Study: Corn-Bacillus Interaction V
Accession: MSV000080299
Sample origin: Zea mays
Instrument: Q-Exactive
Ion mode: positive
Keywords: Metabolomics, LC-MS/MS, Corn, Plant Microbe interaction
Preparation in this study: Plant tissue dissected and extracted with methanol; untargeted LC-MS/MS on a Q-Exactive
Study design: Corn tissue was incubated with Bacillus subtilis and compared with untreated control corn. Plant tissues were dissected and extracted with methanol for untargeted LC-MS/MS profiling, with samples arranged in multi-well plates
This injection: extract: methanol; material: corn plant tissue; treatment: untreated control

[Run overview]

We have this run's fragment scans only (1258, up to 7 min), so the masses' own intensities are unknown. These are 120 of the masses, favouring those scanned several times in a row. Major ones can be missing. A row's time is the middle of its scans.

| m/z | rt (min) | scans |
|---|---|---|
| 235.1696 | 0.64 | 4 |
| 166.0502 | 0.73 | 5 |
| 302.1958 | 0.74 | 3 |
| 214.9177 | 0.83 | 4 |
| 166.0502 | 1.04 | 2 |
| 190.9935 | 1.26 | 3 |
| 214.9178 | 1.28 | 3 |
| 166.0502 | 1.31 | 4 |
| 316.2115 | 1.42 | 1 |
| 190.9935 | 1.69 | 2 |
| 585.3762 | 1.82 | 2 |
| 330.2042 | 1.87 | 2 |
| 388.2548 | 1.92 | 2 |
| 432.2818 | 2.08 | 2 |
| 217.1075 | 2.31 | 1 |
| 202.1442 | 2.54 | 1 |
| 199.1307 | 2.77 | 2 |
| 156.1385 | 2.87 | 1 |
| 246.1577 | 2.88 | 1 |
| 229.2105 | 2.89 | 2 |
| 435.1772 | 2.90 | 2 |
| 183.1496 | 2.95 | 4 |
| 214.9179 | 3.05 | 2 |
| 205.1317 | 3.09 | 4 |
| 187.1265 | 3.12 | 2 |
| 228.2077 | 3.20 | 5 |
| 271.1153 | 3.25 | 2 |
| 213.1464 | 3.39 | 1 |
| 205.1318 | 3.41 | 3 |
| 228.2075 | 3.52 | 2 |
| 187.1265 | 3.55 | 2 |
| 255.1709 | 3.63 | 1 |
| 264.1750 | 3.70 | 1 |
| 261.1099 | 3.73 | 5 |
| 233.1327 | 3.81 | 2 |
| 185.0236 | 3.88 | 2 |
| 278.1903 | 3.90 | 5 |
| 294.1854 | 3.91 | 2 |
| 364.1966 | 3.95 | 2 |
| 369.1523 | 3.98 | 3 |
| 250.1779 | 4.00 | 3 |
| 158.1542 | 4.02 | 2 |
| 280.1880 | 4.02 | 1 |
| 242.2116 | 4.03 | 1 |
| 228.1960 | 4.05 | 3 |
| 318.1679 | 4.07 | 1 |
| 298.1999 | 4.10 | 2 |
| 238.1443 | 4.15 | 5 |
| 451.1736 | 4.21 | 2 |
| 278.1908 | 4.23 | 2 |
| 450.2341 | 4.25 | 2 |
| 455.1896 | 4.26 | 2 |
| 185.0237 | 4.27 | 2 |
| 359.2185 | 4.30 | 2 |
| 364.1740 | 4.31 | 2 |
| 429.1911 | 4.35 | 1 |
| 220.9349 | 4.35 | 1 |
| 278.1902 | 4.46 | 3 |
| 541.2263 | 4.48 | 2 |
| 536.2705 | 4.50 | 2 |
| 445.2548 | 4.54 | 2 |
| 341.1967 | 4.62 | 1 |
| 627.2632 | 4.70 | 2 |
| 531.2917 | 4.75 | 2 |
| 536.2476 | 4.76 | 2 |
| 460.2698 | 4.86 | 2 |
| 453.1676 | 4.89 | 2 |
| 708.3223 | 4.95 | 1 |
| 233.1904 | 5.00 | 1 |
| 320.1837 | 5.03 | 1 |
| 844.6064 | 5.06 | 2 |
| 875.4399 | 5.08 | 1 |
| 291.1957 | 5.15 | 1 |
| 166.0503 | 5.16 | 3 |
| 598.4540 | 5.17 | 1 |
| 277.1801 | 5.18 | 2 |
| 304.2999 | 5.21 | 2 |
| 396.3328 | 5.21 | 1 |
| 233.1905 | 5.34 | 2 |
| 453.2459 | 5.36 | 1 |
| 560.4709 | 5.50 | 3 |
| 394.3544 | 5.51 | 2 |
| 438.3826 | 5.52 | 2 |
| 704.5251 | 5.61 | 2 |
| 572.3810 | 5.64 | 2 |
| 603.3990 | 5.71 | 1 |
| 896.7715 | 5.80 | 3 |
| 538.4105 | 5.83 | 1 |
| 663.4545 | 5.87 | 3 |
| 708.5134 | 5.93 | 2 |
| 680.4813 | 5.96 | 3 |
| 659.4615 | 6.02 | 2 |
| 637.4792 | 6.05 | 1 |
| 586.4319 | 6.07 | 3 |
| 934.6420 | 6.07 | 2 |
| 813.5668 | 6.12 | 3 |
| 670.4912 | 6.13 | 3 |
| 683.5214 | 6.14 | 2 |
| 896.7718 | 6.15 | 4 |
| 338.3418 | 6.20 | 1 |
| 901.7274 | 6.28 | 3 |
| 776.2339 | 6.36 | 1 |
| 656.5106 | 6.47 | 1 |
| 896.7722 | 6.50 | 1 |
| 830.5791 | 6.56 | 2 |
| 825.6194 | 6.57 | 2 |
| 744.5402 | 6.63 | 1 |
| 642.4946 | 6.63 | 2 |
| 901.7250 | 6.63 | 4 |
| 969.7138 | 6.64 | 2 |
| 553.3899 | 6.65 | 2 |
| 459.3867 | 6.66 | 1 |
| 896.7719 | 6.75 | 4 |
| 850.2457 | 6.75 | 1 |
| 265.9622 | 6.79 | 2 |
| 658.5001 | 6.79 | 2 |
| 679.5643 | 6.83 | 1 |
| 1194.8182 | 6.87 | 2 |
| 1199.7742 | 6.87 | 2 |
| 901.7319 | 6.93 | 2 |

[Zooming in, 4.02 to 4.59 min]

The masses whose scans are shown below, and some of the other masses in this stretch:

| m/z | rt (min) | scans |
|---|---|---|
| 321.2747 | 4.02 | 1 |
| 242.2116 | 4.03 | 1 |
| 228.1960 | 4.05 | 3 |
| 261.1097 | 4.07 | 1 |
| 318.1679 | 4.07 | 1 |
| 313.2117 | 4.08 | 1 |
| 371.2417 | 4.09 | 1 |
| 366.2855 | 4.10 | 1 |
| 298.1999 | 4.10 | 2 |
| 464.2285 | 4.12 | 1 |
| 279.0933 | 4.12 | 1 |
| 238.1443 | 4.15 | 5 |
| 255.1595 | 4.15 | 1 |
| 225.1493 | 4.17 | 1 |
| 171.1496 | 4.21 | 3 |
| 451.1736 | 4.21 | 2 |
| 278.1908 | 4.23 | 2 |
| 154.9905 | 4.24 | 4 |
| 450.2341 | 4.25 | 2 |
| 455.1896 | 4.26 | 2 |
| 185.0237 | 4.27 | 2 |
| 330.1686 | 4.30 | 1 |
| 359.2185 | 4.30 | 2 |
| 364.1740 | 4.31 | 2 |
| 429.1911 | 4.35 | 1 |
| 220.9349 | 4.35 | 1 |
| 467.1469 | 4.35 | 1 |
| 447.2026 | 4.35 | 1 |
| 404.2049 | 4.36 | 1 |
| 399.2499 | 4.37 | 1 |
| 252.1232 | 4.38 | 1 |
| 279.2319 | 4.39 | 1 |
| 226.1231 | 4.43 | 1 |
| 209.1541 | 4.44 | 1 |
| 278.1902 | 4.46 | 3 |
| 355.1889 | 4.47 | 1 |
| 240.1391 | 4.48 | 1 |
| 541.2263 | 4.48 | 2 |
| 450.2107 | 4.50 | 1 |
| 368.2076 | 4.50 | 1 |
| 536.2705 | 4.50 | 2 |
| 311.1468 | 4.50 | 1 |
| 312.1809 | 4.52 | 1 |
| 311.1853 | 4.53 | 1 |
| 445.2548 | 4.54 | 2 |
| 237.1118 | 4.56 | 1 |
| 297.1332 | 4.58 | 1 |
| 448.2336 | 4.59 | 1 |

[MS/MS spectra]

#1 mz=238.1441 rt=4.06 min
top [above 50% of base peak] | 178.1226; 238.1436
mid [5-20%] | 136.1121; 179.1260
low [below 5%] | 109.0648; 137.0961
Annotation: C13H20NO3+; most likely C13H19NO3 as [M+H]+. No structure assigned. Confidence 0.85.
Fragment ions:
238.1436 C13H20NO3+ precursor
178.1226 C11H16NO+
136.1121 C9H14N+
109.0648 C7H9O+

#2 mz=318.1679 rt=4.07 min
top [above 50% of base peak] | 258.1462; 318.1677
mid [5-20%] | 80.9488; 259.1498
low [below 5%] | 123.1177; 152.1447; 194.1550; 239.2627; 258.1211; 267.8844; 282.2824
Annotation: C16H25NNaO4+; most likely C16H25NO4 as [M+Na]+. No structure assigned. Confidence 0.72.
Fragment ions:
318.1677 C16H25NNaO4+ precursor
258.1462 C14H21NNaO2+
194.1550 C12H20NO+

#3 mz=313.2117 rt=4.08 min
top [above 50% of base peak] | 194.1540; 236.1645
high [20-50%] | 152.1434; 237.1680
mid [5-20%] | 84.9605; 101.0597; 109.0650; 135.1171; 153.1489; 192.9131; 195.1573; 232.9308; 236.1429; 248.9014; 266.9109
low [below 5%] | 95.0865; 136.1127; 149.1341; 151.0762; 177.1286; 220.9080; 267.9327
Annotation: Elutes with scan 2, and the two masses fit one molecule, C16H25NO4, as [M+Na]+ there and [M+NH4]+ here. Without that clue: Formula candidates: C16H29N2O4+ 0.18. Low-mass fragments fit 152.1434 C10H18N+, 135.1171 C10H15+.

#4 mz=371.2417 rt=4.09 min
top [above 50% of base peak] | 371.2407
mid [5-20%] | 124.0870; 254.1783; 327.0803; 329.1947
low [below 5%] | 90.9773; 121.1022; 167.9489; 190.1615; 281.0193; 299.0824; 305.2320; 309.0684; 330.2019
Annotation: Ion formula probably C18H36NaO6+. Another ion of the same compound would help confirm this.

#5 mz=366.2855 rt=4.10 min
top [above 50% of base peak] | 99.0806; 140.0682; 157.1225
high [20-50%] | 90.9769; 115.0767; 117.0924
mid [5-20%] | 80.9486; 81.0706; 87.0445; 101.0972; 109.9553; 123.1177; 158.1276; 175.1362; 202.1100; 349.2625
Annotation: Tentatively C=CCOCC(C)OCC(C)OCC(C)OCC(C)OCC(C)O (C18H36O6, [M+NH4]+).

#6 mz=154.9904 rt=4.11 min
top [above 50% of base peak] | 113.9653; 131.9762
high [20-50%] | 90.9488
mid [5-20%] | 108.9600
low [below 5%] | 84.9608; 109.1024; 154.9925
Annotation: Reads as inorganic or metal-containing ion. Confidence 0.80.

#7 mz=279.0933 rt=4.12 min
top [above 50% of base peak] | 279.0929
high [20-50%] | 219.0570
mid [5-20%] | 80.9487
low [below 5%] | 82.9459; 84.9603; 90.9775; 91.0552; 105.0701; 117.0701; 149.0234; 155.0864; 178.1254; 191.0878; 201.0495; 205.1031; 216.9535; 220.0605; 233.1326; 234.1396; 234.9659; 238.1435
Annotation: Ion formula probably C18H16OP+.

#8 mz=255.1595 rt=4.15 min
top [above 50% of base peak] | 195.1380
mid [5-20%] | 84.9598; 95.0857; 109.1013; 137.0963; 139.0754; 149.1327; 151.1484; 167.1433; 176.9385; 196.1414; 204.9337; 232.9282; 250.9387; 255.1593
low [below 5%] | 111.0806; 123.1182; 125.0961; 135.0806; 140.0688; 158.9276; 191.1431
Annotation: C14H23O4+; most likely C14H22O4 as [M+H]+. No structure assigned. Confidence 0.88.
Fragment ions:
255.1593 C14H23O4+ precursor
195.1380 C12H19O2+
167.1433 C11H19O+
151.1484 C11H19+
149.1327 C11H17+
139.0754 C8H11O2+
137.0963 C9H13O+
125.0961 C8H13O+
109.1013 C8H13+
95.0857 C7H11+

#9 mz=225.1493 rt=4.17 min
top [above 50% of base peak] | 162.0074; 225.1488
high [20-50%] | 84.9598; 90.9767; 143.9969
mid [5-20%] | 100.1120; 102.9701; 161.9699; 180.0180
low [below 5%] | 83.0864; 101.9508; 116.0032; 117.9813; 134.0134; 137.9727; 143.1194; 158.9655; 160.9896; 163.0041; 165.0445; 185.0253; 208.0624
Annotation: Ion formula probably C13H21O3+. A better scan would help confirm this. Much of the strong signal is not assigned to this ion.

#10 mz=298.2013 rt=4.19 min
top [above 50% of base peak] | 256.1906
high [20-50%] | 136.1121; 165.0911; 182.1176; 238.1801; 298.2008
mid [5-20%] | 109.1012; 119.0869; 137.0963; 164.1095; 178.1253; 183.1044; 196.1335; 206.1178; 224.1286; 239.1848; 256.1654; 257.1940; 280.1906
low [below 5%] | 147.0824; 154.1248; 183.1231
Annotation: Ion formula probably C16H28NO4+. Confidence 0.81.
Fragment ions:
298.2008 C16H28NO4+ precursor
280.1906 C16H26NO3+
256.1906 C14H26NO3+
238.1801 C14H24NO2+
224.1286 C12H18NO3+
196.1335 C11H18NO2+
183.1044 C13H13N+•
182.1176 C10H16NO2+
165.0911 C10H13O2+
137.0963 C9H13O+
136.1121 C9H14N+
109.1012 C8H13+

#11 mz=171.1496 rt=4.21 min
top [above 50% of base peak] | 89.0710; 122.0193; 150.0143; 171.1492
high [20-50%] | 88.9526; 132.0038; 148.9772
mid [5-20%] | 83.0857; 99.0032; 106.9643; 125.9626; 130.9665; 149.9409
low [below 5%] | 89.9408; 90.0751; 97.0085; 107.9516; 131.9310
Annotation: Ion formula probably C9H19N2O+. The call may need more than this one scan. Much of the strong signal is not assigned to this ion.

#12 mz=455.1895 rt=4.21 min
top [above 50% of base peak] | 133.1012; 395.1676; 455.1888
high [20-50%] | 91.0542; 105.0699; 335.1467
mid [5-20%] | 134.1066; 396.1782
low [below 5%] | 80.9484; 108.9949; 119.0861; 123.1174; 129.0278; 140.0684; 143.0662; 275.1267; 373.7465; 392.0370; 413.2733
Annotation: C20H32NaO10+; most likely C20H32O10 as [M+Na]+. No structure assigned. Confidence 0.73.
Fragment ions:
455.1888 C20H32NaO10+ precursor
395.1676 C18H28NaO8+
335.1467 C16H24NaO6+
133.1012 C10H13+
123.1174 C9H15+
105.0699 C8H9+
91.0542 C7H7+

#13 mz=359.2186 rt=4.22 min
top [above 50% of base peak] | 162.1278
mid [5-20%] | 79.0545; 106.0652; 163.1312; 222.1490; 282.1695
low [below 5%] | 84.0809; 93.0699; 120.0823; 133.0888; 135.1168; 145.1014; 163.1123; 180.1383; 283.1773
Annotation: Ion formula probably C17H31N2O6+. Another ion of the same compound would help confirm this. Confidence 0.69.
Fragment ions:
282.1695 C15H24NO4+
222.1490 C13H20NO2+
162.1278 C11H16N+
145.1014 C11H13+
135.1168 C10H15+
106.0652 C7H8N+
84.0809 C5H10N+
79.0545 C6H7+

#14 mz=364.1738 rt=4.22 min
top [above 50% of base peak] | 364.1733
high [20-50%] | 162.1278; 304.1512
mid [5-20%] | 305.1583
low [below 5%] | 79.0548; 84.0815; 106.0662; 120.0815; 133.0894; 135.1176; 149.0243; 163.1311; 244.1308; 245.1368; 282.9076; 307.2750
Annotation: C17H27NNaO6+; most likely C17H27NO6 as [M+Na]+. No structure assigned. Confidence 0.71.
Fragment ions:
364.1733 C17H27NNaO6+ precursor
304.1512 C15H23NNaO4+
244.1308 C13H19NNaO2+
162.1278 C11H16N+
106.0662 C7H8N+

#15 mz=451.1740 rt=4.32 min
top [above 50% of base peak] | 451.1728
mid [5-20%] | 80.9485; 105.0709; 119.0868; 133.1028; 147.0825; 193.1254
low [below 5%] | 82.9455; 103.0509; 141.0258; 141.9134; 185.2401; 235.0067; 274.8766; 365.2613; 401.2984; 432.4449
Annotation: Ion formula probably C24H28NaO7+. A better scan would help confirm this.

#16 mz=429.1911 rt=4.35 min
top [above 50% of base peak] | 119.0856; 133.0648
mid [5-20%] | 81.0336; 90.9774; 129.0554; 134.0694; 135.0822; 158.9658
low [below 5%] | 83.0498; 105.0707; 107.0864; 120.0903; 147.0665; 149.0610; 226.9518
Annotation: Ion formula probably C24H29O7+. Confidence 0.88.
Fragment ions:
133.0648 C9H9O+
129.0554 C6H9O3+
119.0856 C9H11+
81.0336 C5H5O+

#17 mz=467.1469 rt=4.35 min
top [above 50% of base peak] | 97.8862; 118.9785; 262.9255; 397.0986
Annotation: Ion formula probably C24H28KO7+. Another ion of the same compound would help confirm this.

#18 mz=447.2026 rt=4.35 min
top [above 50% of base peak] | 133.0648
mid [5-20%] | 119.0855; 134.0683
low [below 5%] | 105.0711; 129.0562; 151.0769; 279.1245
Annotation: C24H31O8+; most likely C24H30O8 as [M+H]+. No structure assigned. Confidence 0.89. Likely class: Benzene and substituted derivatives.
Fragment ions:
133.0648 C9H9O+
119.0855 C9H11+

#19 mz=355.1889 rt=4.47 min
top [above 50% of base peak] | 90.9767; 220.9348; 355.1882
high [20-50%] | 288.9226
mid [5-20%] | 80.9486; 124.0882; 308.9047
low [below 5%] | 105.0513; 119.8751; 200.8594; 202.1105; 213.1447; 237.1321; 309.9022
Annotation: Ion formula probably C20H28NaO4+. Another ion of the same compound would help confirm this. Much of the strong signal is not assigned to this ion.

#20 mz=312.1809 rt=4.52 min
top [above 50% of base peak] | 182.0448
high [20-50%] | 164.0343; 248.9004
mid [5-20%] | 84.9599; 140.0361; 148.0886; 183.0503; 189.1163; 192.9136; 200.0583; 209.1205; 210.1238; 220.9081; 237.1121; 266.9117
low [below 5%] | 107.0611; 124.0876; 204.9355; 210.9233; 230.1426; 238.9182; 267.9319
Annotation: Ion formula probably C16H26NO5+. Another ion of the same compound would help confirm this. Confidence 0.64.
Fragment ions:
237.1121 C13H17O4+
209.1205 C15H15N+•
182.0448 C8H8NO4+
164.0343 C8H6NO3+

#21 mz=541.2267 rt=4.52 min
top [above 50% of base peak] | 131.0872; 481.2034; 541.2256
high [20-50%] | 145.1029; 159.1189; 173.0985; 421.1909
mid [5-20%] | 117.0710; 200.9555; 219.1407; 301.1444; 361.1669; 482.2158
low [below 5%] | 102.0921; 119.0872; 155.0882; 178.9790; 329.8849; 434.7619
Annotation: Ion formula probably C24H38NaO12+. A better scan would help confirm this.

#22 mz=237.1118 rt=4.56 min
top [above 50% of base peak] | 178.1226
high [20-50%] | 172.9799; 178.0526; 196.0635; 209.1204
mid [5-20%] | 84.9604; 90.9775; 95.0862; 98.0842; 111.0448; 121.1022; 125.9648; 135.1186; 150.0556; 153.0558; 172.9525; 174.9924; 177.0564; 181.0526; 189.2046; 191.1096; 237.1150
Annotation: Ion formula probably C13H17O4+. The call may need more than this one scan. Much of the strong signal is not assigned to this ion.

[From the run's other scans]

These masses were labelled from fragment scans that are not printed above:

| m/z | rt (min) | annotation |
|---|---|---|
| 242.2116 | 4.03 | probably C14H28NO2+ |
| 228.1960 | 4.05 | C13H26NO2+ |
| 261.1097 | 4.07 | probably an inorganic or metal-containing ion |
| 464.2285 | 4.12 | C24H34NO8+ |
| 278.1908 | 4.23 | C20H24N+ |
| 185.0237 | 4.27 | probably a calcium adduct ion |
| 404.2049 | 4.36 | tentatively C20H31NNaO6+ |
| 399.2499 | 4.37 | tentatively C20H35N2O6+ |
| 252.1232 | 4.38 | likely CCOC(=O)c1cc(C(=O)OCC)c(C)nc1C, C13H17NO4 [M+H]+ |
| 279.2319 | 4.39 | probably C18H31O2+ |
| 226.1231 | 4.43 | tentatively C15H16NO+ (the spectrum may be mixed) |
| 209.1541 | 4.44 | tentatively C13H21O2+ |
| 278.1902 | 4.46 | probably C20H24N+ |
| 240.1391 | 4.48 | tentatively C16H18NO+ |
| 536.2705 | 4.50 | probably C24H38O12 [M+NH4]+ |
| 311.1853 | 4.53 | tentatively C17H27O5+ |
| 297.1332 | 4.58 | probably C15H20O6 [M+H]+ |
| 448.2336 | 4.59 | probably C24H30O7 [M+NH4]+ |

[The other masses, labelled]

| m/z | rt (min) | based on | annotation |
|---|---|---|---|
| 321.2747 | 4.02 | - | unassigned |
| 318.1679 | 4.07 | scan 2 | probably C16H25NO4 [M+Na]+ |
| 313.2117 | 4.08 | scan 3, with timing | probably [M+NH4]+ of the molecule that gives 318.1679 (C16H25NO4) |
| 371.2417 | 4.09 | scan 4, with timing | probably [M+Na]+ of the molecule that gives 366.2855 (tentatively C=CCOCC(C)OCC(C)OCC(C)OCC(C)OCC(C)O), usually a lab contaminant |
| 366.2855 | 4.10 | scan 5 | tentatively C=CCOCC(C)OCC(C)OCC(C)OCC(C)OCC(C)O, C18H36O6 [M+NH4]+, usually a lab contaminant |
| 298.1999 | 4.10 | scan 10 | tentatively C16H28NO4+ |
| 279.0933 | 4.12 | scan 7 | tentatively C18H16OP+ |
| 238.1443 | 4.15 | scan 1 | probably C13H19NO3 [M+H]+ |
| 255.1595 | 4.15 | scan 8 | probably C14H22O4 [M+H]+ |
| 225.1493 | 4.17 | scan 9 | tentatively C13H21O3+ (the spectrum may be mixed) |
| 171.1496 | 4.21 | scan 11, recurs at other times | tentatively C9H19N2O+ (the spectrum may be mixed) (perhaps background, or a peak's tail) |
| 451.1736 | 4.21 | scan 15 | tentatively C24H28NaO7+ |
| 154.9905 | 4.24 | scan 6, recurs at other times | probably an inorganic or metal-containing ion (perhaps background, or a peak's tail) |
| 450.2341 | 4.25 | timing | probably [M+NH4]+ of the molecule that gives 455.1896 (C20H32O10) |
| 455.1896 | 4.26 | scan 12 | probably C20H32O10 [M+Na]+ |
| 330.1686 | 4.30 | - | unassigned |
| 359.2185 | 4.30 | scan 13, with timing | probably [M+NH4]+ of the molecule that gives 364.1740 (C17H27NO6) |
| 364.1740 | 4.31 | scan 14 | probably C17H27NO6 [M+Na]+ |
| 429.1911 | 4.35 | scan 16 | tentatively C24H29O7+ |
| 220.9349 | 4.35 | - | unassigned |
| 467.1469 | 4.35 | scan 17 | tentatively C24H28KO7+ |
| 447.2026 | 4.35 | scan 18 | probably C24H30O8 [M+H]+ |
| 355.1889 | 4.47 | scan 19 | tentatively C20H28NaO4+ (the spectrum may be mixed) |
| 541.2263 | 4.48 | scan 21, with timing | probably [M+Na]+ of the molecule that gives 536.2705 (C24H38O12) |
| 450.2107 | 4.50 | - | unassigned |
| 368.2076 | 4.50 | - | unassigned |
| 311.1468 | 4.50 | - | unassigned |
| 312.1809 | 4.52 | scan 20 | tentatively C16H26NO5+ |
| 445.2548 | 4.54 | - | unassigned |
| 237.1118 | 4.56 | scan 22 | tentatively C13H17O4+ (the spectrum may be mixed) |

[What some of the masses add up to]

- At 4.07 min, 2 masses probably come from one molecule, C16H25NO4: 318.1679 [M+Na]+ and 313.2117 [M+NH4]+.
- At 4.10 min, 2 masses probably come from one molecule, tentatively C=CCOCC(C)OCC(C)OCC(C)OCC(C)OCC(C)O (C18H36O6), usually a lab contaminant: 366.2855 [M+NH4]+ and 371.2417 [M+Na]+.
- At 4.26 min, 2 masses probably come from one molecule, C20H32O10: 455.1896 [M+Na]+ and 450.2341 [M+NH4]+.
- At 4.31 min, 2 masses probably come from one molecule, C17H27NO6: 364.1740 [M+Na]+ and 359.2185 [M+NH4]+.
- At 4.50 min, 2 masses probably come from one molecule, C24H38O12: 536.2705 [M+NH4]+ and 541.2263 [M+Na]+.